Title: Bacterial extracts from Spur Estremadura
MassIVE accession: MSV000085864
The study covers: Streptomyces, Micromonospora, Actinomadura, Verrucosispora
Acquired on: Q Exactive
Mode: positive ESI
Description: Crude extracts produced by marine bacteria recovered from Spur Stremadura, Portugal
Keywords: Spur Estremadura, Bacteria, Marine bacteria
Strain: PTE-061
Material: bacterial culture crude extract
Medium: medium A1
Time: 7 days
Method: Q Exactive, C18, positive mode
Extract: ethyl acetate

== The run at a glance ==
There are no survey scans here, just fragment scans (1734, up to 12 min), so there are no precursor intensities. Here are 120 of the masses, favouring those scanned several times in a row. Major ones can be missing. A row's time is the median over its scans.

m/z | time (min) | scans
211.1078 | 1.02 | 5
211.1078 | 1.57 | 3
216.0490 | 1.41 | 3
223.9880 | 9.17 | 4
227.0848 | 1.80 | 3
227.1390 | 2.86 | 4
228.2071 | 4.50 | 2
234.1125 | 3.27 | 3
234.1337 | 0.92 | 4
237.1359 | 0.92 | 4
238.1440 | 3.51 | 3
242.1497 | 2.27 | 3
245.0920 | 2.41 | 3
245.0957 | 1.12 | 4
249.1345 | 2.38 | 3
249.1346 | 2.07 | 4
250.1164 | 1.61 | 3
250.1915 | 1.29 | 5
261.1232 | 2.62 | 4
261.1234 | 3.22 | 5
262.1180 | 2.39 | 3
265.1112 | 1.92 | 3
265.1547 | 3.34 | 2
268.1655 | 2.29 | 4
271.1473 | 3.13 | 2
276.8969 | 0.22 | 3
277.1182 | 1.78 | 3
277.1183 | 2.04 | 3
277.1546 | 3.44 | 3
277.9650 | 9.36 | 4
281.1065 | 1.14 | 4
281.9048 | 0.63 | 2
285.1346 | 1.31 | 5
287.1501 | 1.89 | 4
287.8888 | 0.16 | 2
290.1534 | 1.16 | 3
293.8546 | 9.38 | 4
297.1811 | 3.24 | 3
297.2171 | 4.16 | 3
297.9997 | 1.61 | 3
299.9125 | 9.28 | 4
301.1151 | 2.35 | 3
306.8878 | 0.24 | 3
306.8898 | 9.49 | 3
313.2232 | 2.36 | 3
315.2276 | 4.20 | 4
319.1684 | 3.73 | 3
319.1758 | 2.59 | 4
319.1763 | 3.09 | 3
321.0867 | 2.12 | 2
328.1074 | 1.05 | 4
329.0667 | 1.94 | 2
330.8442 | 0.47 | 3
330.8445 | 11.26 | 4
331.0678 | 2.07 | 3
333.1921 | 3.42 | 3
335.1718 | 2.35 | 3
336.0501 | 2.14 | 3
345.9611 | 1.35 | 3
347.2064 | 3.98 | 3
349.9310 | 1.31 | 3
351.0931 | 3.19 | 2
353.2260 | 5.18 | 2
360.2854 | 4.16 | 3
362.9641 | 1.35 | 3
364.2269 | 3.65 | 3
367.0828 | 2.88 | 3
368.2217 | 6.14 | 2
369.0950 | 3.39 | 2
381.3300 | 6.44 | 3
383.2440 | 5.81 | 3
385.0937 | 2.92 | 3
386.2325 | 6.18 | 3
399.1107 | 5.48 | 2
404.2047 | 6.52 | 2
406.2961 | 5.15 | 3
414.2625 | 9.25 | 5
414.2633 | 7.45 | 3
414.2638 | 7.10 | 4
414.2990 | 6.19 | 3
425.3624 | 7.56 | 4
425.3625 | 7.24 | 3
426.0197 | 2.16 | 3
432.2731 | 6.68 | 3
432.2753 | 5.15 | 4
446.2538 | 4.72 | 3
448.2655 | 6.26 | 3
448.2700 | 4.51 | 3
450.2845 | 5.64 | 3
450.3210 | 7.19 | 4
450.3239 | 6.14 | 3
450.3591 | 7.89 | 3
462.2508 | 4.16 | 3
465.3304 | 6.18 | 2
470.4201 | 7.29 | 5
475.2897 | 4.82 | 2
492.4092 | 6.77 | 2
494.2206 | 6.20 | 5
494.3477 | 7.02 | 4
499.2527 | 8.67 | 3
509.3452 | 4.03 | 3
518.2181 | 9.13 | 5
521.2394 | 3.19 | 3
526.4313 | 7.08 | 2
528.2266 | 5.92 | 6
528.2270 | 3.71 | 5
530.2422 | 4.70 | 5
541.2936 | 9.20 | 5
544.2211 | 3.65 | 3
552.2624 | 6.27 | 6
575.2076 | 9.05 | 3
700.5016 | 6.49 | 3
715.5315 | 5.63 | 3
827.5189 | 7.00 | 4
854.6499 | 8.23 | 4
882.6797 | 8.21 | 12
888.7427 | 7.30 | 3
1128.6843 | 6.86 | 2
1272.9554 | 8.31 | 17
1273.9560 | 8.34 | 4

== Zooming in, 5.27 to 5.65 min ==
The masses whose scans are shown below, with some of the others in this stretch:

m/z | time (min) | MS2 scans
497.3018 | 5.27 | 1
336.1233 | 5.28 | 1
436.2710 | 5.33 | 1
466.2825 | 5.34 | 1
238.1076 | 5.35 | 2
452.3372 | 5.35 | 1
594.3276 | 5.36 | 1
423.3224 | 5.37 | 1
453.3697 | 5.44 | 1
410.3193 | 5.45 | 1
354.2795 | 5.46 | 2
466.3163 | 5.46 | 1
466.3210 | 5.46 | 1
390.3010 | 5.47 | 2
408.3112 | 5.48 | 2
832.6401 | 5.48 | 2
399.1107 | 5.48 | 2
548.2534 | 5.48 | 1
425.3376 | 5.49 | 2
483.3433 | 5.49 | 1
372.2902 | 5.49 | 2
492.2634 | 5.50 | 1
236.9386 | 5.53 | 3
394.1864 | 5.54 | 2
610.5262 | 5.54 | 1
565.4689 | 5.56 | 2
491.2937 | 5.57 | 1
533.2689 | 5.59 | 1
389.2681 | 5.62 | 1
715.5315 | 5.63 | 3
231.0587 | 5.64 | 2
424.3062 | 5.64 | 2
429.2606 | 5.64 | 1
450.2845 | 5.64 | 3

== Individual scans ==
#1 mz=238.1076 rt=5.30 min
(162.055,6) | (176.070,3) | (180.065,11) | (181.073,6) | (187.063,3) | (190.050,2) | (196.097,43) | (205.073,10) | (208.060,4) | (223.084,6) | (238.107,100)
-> The ion is C12H16NO4+. Confidence 0.99.
Peak assignments:
238.107 = precursor
223.084 = C11H13NO4+•
208.060 = C10H10NO4+ (C2H6 lost)
205.073 = C11H11NO3+•
196.097 = C10H14NO3+ (C2H2O lost)
190.050 = C10H8NO3+
181.073 = C9H11NO3+•
180.065 = C9H10NO3+ (C3H6O lost)
176.070 = C10H10NO2+ (C2H6O2 lost)
162.055 = C9H8NO2+ (C3H8O2 lost)

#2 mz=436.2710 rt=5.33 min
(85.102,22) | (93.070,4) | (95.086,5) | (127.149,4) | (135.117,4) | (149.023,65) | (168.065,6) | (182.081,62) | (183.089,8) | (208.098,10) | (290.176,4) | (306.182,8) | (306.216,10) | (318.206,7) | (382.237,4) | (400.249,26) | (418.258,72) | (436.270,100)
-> Ion C24H38NO6+, likely [M+H]+ of C24H37NO6; structure open. Confidence 0.94.
Peak assignments:
436.270 = precursor
418.258 = C24H36NO5+ (H2O lost)
400.249 = C24H34NO4+ (2 H2O lost)
382.237 = C24H32NO3+ (3 H2O lost)
318.206 = C19H28NO3+
306.182 = C18H26O4+•
290.176 = C17H24NO3+
208.098 = C11H14NO3+
183.089 = C9H13NO3+•
182.081 = C9H12NO3+
168.065 = C8H10NO3+
149.023 = C8H5O3+
135.117 = C10H15+
127.149 = C9H19+
95.086 = C7H11+
93.070 = C7H9+
85.102 = C6H13+

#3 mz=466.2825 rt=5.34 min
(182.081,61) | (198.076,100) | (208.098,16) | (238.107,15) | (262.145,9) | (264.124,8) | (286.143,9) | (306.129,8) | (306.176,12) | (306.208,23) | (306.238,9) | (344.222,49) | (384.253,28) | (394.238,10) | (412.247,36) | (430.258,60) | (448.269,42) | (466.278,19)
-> No confident match or formula.

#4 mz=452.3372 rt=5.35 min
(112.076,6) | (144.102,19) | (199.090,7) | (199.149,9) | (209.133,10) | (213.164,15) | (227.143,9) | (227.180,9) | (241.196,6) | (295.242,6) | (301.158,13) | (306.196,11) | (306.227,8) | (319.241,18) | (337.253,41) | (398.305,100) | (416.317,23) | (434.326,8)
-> Ion C26H46NO5+, likely [M+H]+ of C26H45NO5; structure open. Confidence 0.92.
Peak assignments:
434.326 = C26H44NO4+ (H2O lost)
416.317 = C26H42NO3+ (2 H2O lost)
398.305 = C26H40NO2+ (3 H2O lost)
337.253 = C24H33O+
319.241 = C24H31+
306.227 = C15H32NO5+
241.196 = C18H25+
227.180 = C17H23+
227.143 = C16H19O+
213.164 = C16H21+
209.133 = C16H17+
199.149 = C15H19+
144.102 = C7H14NO2+
112.076 = C6H10NO+

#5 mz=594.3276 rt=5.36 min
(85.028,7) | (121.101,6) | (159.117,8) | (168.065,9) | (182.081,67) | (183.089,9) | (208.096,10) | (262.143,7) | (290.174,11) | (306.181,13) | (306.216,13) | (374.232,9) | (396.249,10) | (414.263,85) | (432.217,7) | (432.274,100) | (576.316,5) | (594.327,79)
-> Ion C31H48NO10+, likely [M+H]+ of C31H47NO10; structure open. Confidence 0.98.
Peak assignments:
594.327 = precursor
576.316 = C31H46NO9+ (H2O lost)
432.274 = C25H38NO5+
414.263 = C25H36NO4+
374.232 = C22H32NO4+
262.143 = C15H20NO3+
208.096 = C11H14NO3+
182.081 = C9H12NO3+
168.065 = C8H10NO3+
159.117 = C12H15+
121.101 = C9H13+
85.028 = C4H5O2+
Ranked candidates for C31H47NO10 [M+H]+:
Piericidin C1 10-O-glucoside, COc1nc(CC=C(C)CC=CC(C)=CC(C)C(OC2OC(CO)C(O)C(O)C2O)C2(C)OC2C)c(C)c(O)c1OC 16%
COc1nc(CC=C(C)CC=CC(C)=CC(C)C(OC2OC(CO)C(O)C(O)C2O)C(C)=CCO)c(C)c(O)c1OC 9%
none of these 75%

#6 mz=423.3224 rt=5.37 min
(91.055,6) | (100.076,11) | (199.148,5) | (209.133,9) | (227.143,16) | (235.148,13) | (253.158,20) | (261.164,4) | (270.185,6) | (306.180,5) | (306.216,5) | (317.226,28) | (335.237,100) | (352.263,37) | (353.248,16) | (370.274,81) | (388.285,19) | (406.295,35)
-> Ion C24H43N2O4+, likely [M+NH4]+ of C24H39NO4; structure open. Confidence 0.90.
Peak assignments:
406.295 = C24H40NO4+ (NH3 lost)
388.285 = C24H38NO3+ (H2O + NH3 lost)
370.274 = C24H36NO2+ (2 H2O + NH3 lost)
352.263 = C24H34NO+
227.143 = C16H19O+
209.133 = C16H17+
199.148 = C15H19+
100.076 = C5H10NO+
91.055 = C7H7+
Ranked candidates for C24H39NO4 [M+NH4]+:
CC(CCC(N)=O)C1CCC2C3C(=O)CC4CC(O)CCC4(C)C3CC(O)C12C (in silico) 18%
none of these 82%

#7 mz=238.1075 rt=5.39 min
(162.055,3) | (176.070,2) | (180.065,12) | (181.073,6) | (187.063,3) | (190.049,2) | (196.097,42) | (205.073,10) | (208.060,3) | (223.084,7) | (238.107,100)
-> Ion C12H16NO4+, likely [M+H]+ of C12H15NO4; structure open. Confidence 0.98.
Peak assignments:
238.107 = precursor
223.084 = C11H13NO4+•
208.060 = C10H10NO4+ (C2H6 lost)
205.073 = C11H11NO3+•
196.097 = C10H14NO3+ (C2H2O lost)
181.073 = C9H11NO3+•
180.065 = C9H10NO3+ (C3H6O lost)
176.070 = C10H10NO2+ (C2H6O2 lost)
162.055 = C9H8NO2+ (C3H8O2 lost)
Ranked candidates for C12H15NO4 [M+H]+:
5,6,7-trimethoxy-2,3-dihydro-1H-quinolin-4-one, COc1cc2c(c(OC)c1OC)C(=O)CCN2 9%
6,7,8-trimethoxy-3,4-dihydro-1H-quinolin-2-one, COc1cc2c(c(OC)c1OC)NC(=O)CC2 7%
none of these 84%

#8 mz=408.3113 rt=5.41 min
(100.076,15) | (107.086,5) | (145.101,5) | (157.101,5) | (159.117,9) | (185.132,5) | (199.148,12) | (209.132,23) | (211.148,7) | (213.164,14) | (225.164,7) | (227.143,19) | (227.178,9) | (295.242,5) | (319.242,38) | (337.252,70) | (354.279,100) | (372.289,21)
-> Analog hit: glycocholic acid | CC(CCC(=O)NCC(=O)O)C1CCC2C3C(O)CC4CC(O)CCC4(C)C3CC(O)C12C | [M+H]+ | delta -58.0055 | -C2H2O2. 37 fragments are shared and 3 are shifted. Formula C24H41NO4, [M+H]+. The formula is firmer than the structure.
Peak assignments:
372.289 = C24H38NO2+ (2 H2O lost)
354.279 = C24H36NO+ (3 H2O lost)
337.252 = C24H33O+
319.242 = C24H31+
295.242 = C22H31+
213.164 = C16H21+
211.148 = C16H19+
209.132 = C16H17+
199.148 = C15H19+
185.132 = C14H17+
159.117 = C12H15+
157.101 = C12H13+
145.101 = C11H13+
107.086 = C8H11+
100.076 = C5H10NO+

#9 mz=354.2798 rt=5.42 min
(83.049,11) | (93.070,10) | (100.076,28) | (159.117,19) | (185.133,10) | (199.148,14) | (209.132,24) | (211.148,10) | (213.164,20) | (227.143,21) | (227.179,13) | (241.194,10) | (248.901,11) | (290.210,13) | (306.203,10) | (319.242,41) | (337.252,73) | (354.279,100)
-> The ion is C24H36NO+. Confidence 0.92.
Peak assignments:
354.279 = precursor
337.252 = C24H33O+ (NH3 lost)
319.242 = C24H31+ (H2O + NH3 lost)
241.194 = C18H25+
227.179 = C17H23+
227.143 = C16H19O+
213.164 = C16H21+
211.148 = C16H19+
209.132 = C16H17+
199.148 = C15H19+
185.133 = C14H17+
159.117 = C12H15+
100.076 = C5H10NO+
93.070 = C7H9+
83.049 = C5H7O+

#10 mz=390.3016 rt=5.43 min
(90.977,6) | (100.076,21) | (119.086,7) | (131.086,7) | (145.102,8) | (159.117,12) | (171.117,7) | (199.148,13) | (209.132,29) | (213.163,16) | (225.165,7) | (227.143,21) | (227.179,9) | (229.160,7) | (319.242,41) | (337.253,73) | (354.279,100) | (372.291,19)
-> Appears at about the same time as scan 8, and together they fit one molecule, C24H41NO4, as [M+H]+ there and [M+H-H2O]+ here. That would make the ion C24H40NO3+.
Peak assignments:
372.291 = C24H38NO2+ (H2O lost)
354.279 = C24H36NO+ (2 H2O lost)
337.253 = C24H33O+ (2 H2O + NH3 lost)
319.242 = C24H31+
227.179 = C17H23+
213.163 = C16H21+
209.132 = C16H17+
199.148 = C15H19+
171.117 = C13H15+
159.117 = C12H15+
145.102 = C11H13+
131.086 = C10H11+
119.086 = C9H11+
100.076 = C5H10NO+

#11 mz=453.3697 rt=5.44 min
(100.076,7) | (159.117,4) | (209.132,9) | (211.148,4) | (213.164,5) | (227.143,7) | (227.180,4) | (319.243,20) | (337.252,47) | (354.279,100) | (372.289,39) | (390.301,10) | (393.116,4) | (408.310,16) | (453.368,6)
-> The ion is C26H49N2O4+. Confidence 0.94.
Peak assignments:
453.368 = precursor
408.310 = C24H42NO4+ (C2H7N lost)
390.301 = C24H40NO3+
372.289 = C24H38NO2+
354.279 = C24H36NO+
227.180 = C17H23+
227.143 = C16H19O+
213.164 = C16H21+
211.148 = C16H19+
209.132 = C16H17+
159.117 = C12H15+
100.076 = C5H10NO+

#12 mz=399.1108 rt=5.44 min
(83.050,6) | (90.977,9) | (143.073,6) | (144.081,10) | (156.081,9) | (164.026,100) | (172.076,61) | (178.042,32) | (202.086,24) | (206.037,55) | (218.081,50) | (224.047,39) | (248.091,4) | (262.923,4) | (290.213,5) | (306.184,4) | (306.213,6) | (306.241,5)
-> Ion C21H20ClN2O4+, likely [M+H]+ of C21H19ClN2O4; structure open. Confidence 0.74.
Peak assignments:
248.091 = C13H14NO4+
224.047 = C11H11ClNO2+
218.081 = C12H12NO3+
206.037 = C11H9ClNO+
202.086 = C12H12NO2+
178.042 = C10H9ClN+
172.076 = C11H10NO+
164.026 = C9H7ClN+
156.081 = C11H10N+
144.081 = C10H10N+
83.050 = C5H7O+

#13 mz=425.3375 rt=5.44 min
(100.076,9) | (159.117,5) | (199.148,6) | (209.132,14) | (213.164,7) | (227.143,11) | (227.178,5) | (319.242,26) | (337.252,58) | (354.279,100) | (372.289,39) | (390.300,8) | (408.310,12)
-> Comes out with scan 8, and together they fit one molecule, C24H41NO4, as [M+H]+ there and [M+NH4]+ here. [M+NH4]+ of C24H41NO4; best candidate, uncertain: CC(CCC(N)=O)C1CCC2C3C(O)CC4CC(O)CCC4(C)C3CC(O)C12C. Confidence 0.57.
Peak assignments:
408.310 = C24H42NO4+ (NH3 lost)
390.300 = C24H40NO3+ (H2O + NH3 lost)
372.289 = C24H38NO2+ (2 H2O + NH3 lost)
354.279 = C24H36NO+
227.143 = C16H19O+
213.164 = C16H21+
209.132 = C16H17+
199.148 = C15H19+
159.117 = C12H15+
100.076 = C5H10NO+
Ranked candidates for C24H41NO4 [M+NH4]+:
CC(CCC(N)=O)C1CCC2C3C(O)CC4CC(O)CCC4(C)C3CC(O)C12C 57%
none of these 43%

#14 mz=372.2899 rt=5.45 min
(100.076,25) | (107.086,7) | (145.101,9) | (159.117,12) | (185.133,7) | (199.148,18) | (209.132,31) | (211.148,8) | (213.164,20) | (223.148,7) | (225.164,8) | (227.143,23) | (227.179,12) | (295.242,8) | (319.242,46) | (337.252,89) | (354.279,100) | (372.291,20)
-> Comes out with scan 13, and the two masses fit one molecule, C24H41NO4, as [M+NH4]+ there and [M+H-2H2O]+ here. So this ion is probably C24H38NO2+.
Peak assignments:
372.291 = precursor
354.279 = C24H36NO+ (H2O lost)
337.252 = C24H33O+ (H2O + NH3 lost)
319.242 = C24H31+ (2 H2O + NH3 lost)
295.242 = C22H31+ (C2H7NO2 lost)
227.143 = C16H19O+
225.164 = C17H21+
213.164 = C16H21+
211.148 = C16H19+
199.148 = C15H19+
185.133 = C14H17+
159.117 = C12H15+
145.101 = C11H13+
107.086 = C8H11+
100.076 = C5H10NO+

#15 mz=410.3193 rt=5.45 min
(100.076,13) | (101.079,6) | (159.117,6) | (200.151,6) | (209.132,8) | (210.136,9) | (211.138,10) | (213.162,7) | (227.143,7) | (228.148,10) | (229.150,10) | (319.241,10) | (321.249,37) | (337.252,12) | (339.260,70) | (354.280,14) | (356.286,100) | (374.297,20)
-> Low-mass fragments fit 159.117 C12H15+, 100.076 C5H10NO+.

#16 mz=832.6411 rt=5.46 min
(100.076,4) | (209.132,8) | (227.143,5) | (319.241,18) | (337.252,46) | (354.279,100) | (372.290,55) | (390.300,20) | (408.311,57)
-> Elutes with scan 13, and the two masses fit one molecule, C24H41NO4, as [M+NH4]+ there and [2M+NH4]+ here. [2M+NH4]+ of C24H41NO4; best candidate, uncertain: CC(CCC(N)=O)C1CCC2C3C(O)CC4CC(O)CCC4(C)C3CC(O)C12C. This ion alone may not settle the call. Confidence 0.51.
Peak assignments:
408.311 = C24H42NO4+
390.300 = C24H40NO3+
372.290 = C24H38NO2+
354.279 = C24H36NO+
337.252 = C24H33O+
319.241 = C24H31+
227.143 = C16H19O+
209.132 = C16H17+
100.076 = C5H10NO+

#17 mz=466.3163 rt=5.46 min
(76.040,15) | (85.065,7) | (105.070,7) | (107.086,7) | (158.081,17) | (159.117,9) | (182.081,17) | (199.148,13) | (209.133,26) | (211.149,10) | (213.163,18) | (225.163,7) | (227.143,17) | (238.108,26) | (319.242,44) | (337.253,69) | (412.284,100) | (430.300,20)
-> Level 2: glycocholic acid | C26H43NO6 | [M+H]+ | CC(CCC(=O)NCC(=O)O)C1CCC2C3C(O)CC4CC(O)CCC4(C)C3CC(O)C12C.
Peak assignments:
412.284 = C26H38NO3+ (3 H2O lost)
337.253 = C24H33O+
319.242 = C24H31+
227.143 = C16H19O+
225.163 = C17H21+
213.163 = C16H21+
211.149 = C16H19+
209.133 = C16H17+
199.148 = C15H19+
159.117 = C12H15+
158.081 = C7H12NO3+
107.086 = C8H11+
105.070 = C8H9+
85.065 = C5H9O+
76.040 = C2H6NO2+

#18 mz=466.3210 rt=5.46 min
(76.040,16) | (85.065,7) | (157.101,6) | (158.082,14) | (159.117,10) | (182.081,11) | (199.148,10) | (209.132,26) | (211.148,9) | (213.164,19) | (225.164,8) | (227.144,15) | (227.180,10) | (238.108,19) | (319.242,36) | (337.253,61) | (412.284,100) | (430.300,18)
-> Losses from the precursor: 2 H2O to 430.300. Low-mass fragments fit 159.117 C12H15+, 158.082 C7H12NO3+, 157.101 C12H13+, 85.065 C5H9O+, 76.040 C2H6NO2+.

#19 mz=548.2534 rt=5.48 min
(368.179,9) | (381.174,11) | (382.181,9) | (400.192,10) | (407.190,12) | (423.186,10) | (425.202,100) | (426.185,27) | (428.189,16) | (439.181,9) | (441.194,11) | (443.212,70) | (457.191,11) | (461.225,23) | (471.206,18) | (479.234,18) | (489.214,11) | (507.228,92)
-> Losses from the precursor: C3H9NO2 to 457.191.

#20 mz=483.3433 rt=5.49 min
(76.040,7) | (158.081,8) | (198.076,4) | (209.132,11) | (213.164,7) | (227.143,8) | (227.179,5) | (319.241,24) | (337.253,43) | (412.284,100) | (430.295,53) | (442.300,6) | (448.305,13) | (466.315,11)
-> Comes out with scan 17, and together they fit one molecule, C26H43NO6, as [M+H]+ there and [M+NH4]+ here. Formula C26H43NO6, ion [M+NH4]+. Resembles glycocholic acid (CC(CCC(=O)NCC(=O)O)C1CCC2C3C(O)CC4CC(O)CCC4(C)C3CC(O)C12C) but not peak for peak; possibly an isomer.
Peak assignments:
430.295 = C26H40NO4+ (2 H2O + NH3 lost)
412.284 = C26H38NO3+
337.253 = C24H33O+
319.241 = C24H31+
227.179 = C17H23+
227.143 = C16H19O+
213.164 = C16H21+
209.132 = C16H17+
158.081 = C7H12NO3+
76.040 = C2H6NO2+

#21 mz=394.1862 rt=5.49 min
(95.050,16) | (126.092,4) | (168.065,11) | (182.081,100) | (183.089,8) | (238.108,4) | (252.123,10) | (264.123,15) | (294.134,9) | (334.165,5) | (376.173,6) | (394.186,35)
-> Ion formula probably C20H28NO7+. Confidence 0.64.
Peak assignments:
394.186 = precursor
334.165 = C18H24NO5+ (C2H4O2 lost)
294.134 = C15H20NO5+
264.123 = C14H18NO4+
252.123 = C13H18NO4+
238.108 = C12H16NO4+
182.081 = C9H12NO3+
168.065 = C8H10NO3+
126.092 = C7H12NO+
95.050 = C6H7O+

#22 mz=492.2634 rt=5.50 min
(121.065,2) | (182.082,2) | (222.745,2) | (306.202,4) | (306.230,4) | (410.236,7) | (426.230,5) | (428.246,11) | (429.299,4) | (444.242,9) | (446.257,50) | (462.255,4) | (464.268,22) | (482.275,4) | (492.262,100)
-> Losses from the precursor: CO to 464.268, CH2O2 to 446.257.

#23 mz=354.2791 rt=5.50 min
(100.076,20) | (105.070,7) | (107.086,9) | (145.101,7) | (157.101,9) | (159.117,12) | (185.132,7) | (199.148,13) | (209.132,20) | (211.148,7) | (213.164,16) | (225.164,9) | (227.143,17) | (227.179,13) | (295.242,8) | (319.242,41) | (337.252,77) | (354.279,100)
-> The ion is C24H36NO+. Confidence 0.92. Class: Steroids and steroid derivatives.
Peak assignments:
354.279 = precursor
337.252 = C24H33O+ (NH3 lost)
319.242 = C24H31+ (H2O + NH3 lost)
295.242 = C22H31+ (C2H5NO lost)
227.179 = C17H23+
227.143 = C16H19O+
225.164 = C17H21+
213.164 = C16H21+
211.148 = C16H19+
209.132 = C16H17+
199.148 = C15H19+
185.132 = C14H17+
159.117 = C12H15+
157.101 = C12H13+
145.101 = C11H13+
107.086 = C8H11+
105.070 = C8H9+
100.076 = C5H10NO+

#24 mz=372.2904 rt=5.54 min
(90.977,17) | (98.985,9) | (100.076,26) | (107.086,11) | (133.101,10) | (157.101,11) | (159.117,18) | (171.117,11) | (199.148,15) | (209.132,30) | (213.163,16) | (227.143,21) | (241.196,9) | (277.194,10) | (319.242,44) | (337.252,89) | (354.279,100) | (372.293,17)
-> Elutes with scan 13, and together they fit one molecule, C24H41NO4, as [M+NH4]+ there and [M+H-2H2O]+ here. So this ion is probably C24H38NO2+.
Peak assignments:
372.293 = precursor
354.279 = C24H36NO+ (H2O lost)
337.252 = C24H33O+ (H2O + NH3 lost)
319.242 = C24H31+ (2 H2O + NH3 lost)
277.194 = C21H25+
241.196 = C18H25+
227.143 = C16H19O+
213.163 = C16H21+
199.148 = C15H19+
171.117 = C13H15+
159.117 = C12H15+
157.101 = C12H13+
133.101 = C10H13+
107.086 = C8H11+
100.076 = C5H10NO+

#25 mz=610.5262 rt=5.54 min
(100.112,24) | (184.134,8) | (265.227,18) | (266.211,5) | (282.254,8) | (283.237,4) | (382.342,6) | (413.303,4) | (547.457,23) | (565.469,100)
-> Losses from the precursor: C2H7N to 565.469. Low-mass fragments fit 100.112 C6H14N+.

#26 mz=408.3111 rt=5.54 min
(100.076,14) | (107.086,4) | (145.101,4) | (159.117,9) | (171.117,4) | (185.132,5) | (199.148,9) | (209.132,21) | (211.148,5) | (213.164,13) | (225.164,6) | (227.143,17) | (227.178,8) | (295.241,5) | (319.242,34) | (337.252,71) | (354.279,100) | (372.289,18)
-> Appears at about the same time as scan 13, and the two masses fit one molecule, C24H41NO4, as [M+NH4]+ there and [M+H]+ here. The ion is then C24H42NO4+.
Peak assignments:
372.289 = C24H38NO2+ (2 H2O lost)
354.279 = C24H36NO+ (3 H2O lost)
337.252 = C24H33O+
319.242 = C24H31+
295.241 = C22H31+
213.164 = C16H21+
211.148 = C16H19+
209.132 = C16H17+
199.148 = C15H19+
185.132 = C14H17+
171.117 = C13H15+
159.117 = C12H15+
107.086 = C8H11+
100.076 = C5H10NO+

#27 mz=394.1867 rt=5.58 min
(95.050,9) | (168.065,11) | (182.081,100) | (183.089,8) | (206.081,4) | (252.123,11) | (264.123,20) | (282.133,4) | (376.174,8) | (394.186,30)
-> Ion formula probably C20H28NO7+. Confidence 0.64.
Peak assignments:
394.186 = precursor
282.133 = C14H20NO5+
264.123 = C14H18NO4+
252.123 = C13H18NO4+
206.081 = C11H12NO3+
182.081 = C9H12NO3+
168.065 = C8H10NO3+
95.050 = C6H7O+

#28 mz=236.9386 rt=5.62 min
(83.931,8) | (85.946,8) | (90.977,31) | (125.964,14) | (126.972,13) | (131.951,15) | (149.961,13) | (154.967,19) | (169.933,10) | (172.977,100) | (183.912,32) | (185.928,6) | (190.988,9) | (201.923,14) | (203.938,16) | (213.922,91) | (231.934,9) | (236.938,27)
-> Likely inorganic or metal-containing ion. Confidence 0.80.

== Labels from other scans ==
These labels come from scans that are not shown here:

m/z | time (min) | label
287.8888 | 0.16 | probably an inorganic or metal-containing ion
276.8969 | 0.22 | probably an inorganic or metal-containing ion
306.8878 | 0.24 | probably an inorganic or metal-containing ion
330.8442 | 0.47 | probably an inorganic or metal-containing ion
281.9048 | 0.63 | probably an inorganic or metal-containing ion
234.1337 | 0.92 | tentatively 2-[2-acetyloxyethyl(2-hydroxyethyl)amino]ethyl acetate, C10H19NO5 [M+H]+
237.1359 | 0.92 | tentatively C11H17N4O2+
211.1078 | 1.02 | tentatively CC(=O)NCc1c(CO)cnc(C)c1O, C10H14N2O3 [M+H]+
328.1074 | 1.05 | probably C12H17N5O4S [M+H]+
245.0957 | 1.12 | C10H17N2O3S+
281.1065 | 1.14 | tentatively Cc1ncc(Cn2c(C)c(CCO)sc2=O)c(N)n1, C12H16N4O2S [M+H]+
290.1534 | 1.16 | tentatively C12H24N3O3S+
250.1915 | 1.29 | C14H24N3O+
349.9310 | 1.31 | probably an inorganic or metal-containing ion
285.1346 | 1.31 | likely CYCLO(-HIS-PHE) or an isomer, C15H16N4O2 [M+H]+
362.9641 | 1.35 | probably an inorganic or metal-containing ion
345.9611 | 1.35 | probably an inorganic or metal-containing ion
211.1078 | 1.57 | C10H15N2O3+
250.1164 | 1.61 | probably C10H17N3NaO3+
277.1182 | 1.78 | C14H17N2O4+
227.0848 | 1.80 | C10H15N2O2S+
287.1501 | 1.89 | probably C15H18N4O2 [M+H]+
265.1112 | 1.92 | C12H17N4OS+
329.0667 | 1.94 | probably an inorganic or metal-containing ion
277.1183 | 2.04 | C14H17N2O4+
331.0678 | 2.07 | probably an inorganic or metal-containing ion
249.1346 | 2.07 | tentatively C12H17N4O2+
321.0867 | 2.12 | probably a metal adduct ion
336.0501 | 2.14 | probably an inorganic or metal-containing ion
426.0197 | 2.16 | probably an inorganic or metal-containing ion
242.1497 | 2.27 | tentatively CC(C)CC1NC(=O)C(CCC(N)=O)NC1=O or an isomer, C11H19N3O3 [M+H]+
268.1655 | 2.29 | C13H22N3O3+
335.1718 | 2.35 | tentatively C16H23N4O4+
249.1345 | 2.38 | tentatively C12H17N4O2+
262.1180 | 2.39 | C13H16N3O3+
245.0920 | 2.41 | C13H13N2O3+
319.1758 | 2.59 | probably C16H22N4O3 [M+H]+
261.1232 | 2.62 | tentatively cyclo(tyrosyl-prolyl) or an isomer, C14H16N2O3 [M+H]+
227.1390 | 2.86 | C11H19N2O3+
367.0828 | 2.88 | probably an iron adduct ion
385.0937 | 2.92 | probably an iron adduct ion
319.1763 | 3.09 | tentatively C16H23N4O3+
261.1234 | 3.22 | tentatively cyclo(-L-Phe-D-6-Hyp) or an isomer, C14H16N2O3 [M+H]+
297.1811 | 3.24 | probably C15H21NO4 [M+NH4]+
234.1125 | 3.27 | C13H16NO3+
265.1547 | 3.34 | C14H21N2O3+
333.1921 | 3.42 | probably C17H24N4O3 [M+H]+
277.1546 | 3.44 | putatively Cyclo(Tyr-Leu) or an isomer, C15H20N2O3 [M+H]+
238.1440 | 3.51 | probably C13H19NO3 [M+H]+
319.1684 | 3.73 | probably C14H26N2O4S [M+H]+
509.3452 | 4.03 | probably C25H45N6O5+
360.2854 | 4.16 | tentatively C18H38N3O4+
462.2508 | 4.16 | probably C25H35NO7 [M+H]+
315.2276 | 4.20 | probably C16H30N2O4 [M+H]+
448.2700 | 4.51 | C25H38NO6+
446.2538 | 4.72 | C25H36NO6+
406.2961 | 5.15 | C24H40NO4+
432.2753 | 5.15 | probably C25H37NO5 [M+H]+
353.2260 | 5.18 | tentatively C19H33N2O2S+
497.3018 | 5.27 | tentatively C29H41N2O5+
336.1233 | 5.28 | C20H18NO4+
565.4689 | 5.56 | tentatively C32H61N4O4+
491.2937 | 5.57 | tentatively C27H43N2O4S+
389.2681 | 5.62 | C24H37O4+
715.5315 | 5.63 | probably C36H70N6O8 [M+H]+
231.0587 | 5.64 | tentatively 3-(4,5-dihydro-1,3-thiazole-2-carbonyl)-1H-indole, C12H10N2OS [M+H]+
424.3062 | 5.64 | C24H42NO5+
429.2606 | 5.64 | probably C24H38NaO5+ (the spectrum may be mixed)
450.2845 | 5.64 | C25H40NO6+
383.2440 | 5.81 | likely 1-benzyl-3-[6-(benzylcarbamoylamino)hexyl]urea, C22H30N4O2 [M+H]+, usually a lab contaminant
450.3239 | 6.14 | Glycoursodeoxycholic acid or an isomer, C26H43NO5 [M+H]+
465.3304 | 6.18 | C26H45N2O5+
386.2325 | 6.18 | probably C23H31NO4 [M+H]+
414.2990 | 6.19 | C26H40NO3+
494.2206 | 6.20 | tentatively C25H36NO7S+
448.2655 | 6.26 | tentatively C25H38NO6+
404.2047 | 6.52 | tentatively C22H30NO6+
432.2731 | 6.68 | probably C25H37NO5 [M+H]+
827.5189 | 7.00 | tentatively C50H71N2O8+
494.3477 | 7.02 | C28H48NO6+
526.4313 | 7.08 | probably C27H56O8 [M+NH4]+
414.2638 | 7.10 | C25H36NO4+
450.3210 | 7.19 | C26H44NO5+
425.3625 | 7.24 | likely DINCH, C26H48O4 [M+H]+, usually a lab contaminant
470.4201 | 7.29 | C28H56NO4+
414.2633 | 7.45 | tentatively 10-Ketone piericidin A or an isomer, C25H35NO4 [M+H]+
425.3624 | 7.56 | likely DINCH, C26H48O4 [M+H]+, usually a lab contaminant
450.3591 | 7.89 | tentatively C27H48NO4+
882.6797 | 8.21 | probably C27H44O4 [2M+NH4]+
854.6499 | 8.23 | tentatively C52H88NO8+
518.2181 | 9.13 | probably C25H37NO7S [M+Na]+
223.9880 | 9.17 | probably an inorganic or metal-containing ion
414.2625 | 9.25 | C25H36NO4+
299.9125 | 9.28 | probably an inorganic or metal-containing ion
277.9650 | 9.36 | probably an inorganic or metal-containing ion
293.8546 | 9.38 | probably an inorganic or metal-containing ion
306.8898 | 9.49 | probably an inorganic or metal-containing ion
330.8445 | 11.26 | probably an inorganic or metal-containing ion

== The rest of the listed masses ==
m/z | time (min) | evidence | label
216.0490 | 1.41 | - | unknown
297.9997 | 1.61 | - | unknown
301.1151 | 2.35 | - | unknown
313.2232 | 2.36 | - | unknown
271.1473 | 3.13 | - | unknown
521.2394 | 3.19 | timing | probably [2M+H]+ of the molecule that gives 261.1234 (tentatively cyclo(-L-Phe-D-6-Hyp) or an isomer)
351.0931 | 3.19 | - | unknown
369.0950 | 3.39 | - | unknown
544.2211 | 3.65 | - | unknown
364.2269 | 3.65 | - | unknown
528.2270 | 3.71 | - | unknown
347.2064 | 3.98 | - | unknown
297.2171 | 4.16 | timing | probably [M+H-H2O]+ of the molecule that gives 315.2276 (C16H30N2O4)
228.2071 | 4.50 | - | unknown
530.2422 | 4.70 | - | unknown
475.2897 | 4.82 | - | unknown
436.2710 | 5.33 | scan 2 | probably C24H37NO6 [M+H]+
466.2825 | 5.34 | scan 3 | unknown
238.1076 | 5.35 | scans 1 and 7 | probably C12H15NO4 [M+H]+
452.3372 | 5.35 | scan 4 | probably C26H45NO5 [M+H]+
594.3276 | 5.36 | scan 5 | probably C31H47NO10 [M+H]+
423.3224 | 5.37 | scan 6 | probably C24H39NO4 [M+NH4]+
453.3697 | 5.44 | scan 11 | C26H49N2O4+
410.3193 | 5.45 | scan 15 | unknown
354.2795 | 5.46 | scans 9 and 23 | C24H36NO+
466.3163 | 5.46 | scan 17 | putatively glycocholic acid, C26H43NO6 [M+H]+
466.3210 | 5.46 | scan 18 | unknown
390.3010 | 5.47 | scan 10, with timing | probably [M+H-H2O]+ of the molecule that gives 425.3376 (C24H41NO4)
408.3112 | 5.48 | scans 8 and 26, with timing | probably [M+H]+ of the molecule that gives 425.3376 (C24H41NO4)
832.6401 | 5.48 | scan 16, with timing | probably [2M+NH4]+ of the molecule that gives 425.3376 (C24H41NO4)
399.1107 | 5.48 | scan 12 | probably C21H19ClN2O4 [M+H]+
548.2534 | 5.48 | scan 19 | unknown
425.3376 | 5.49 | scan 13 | tentatively CC(CCC(N)=O)C1CCC2C3C(O)CC4CC(O)CCC4(C)C3CC(O)C12C, C24H41NO4 [M+NH4]+
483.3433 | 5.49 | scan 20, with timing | probably [M+NH4]+ of the molecule that gives 466.3163 (putatively glycocholic acid)
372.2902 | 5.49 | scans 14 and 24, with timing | probably [M+H-2H2O]+ of the molecule that gives 425.3376 (C24H41NO4)
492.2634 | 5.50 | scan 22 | unknown
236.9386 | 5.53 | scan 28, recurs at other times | probably an inorganic or metal-containing ion (perhaps background, or a peak's tail)
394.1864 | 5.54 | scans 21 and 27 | tentatively C20H28NO7+
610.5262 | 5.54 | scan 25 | unknown
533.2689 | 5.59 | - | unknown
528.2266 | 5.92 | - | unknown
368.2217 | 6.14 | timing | probably [M+H-H2O]+ of the molecule that gives 386.2325 (C23H31NO4)
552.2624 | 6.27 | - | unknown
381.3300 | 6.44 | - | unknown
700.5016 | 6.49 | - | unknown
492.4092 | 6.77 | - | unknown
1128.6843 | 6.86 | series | probably an ethoxylated polymer, one of a series 44.026 Da apart in neutral mass
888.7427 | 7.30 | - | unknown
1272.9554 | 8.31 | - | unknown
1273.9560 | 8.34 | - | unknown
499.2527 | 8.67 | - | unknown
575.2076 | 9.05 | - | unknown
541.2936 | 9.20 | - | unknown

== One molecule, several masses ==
- At 3.22 min, 2 masses probably come from one molecule, tentatively cyclo(-L-Phe-D-6-Hyp) or an isomer (C14H16N2O3): 261.1234 [M+H]+ and 521.2394 [2M+H]+.
- At 4.20 min, 2 masses probably come from one molecule, C16H30N2O4: 315.2276 [M+H]+ and 297.2171 [M+H-H2O]+.
- At 5.46 min, 2 masses probably come from one molecule, putatively glycocholic acid (C26H43NO6): 466.3163 [M+H]+ and 483.3433 [M+NH4]+.
- At 5.49 min, 5 masses probably come from one molecule, tentatively CC(CCC(N)=O)C1CCC2C3C(O)CC4CC(O)CCC4(C)C3CC(O)C12C (C24H41NO4): 425.3376 [M+NH4]+, 408.3112 [M+H]+, 390.3010 [M+H-H2O]+, 372.2902 [M+H-2H2O]+ and 832.6401 [2M+NH4]+.
- At 6.18 min, 2 masses probably come from one molecule, C23H31NO4: 386.2325 [M+H]+ and 368.2217 [M+H-H2O]+.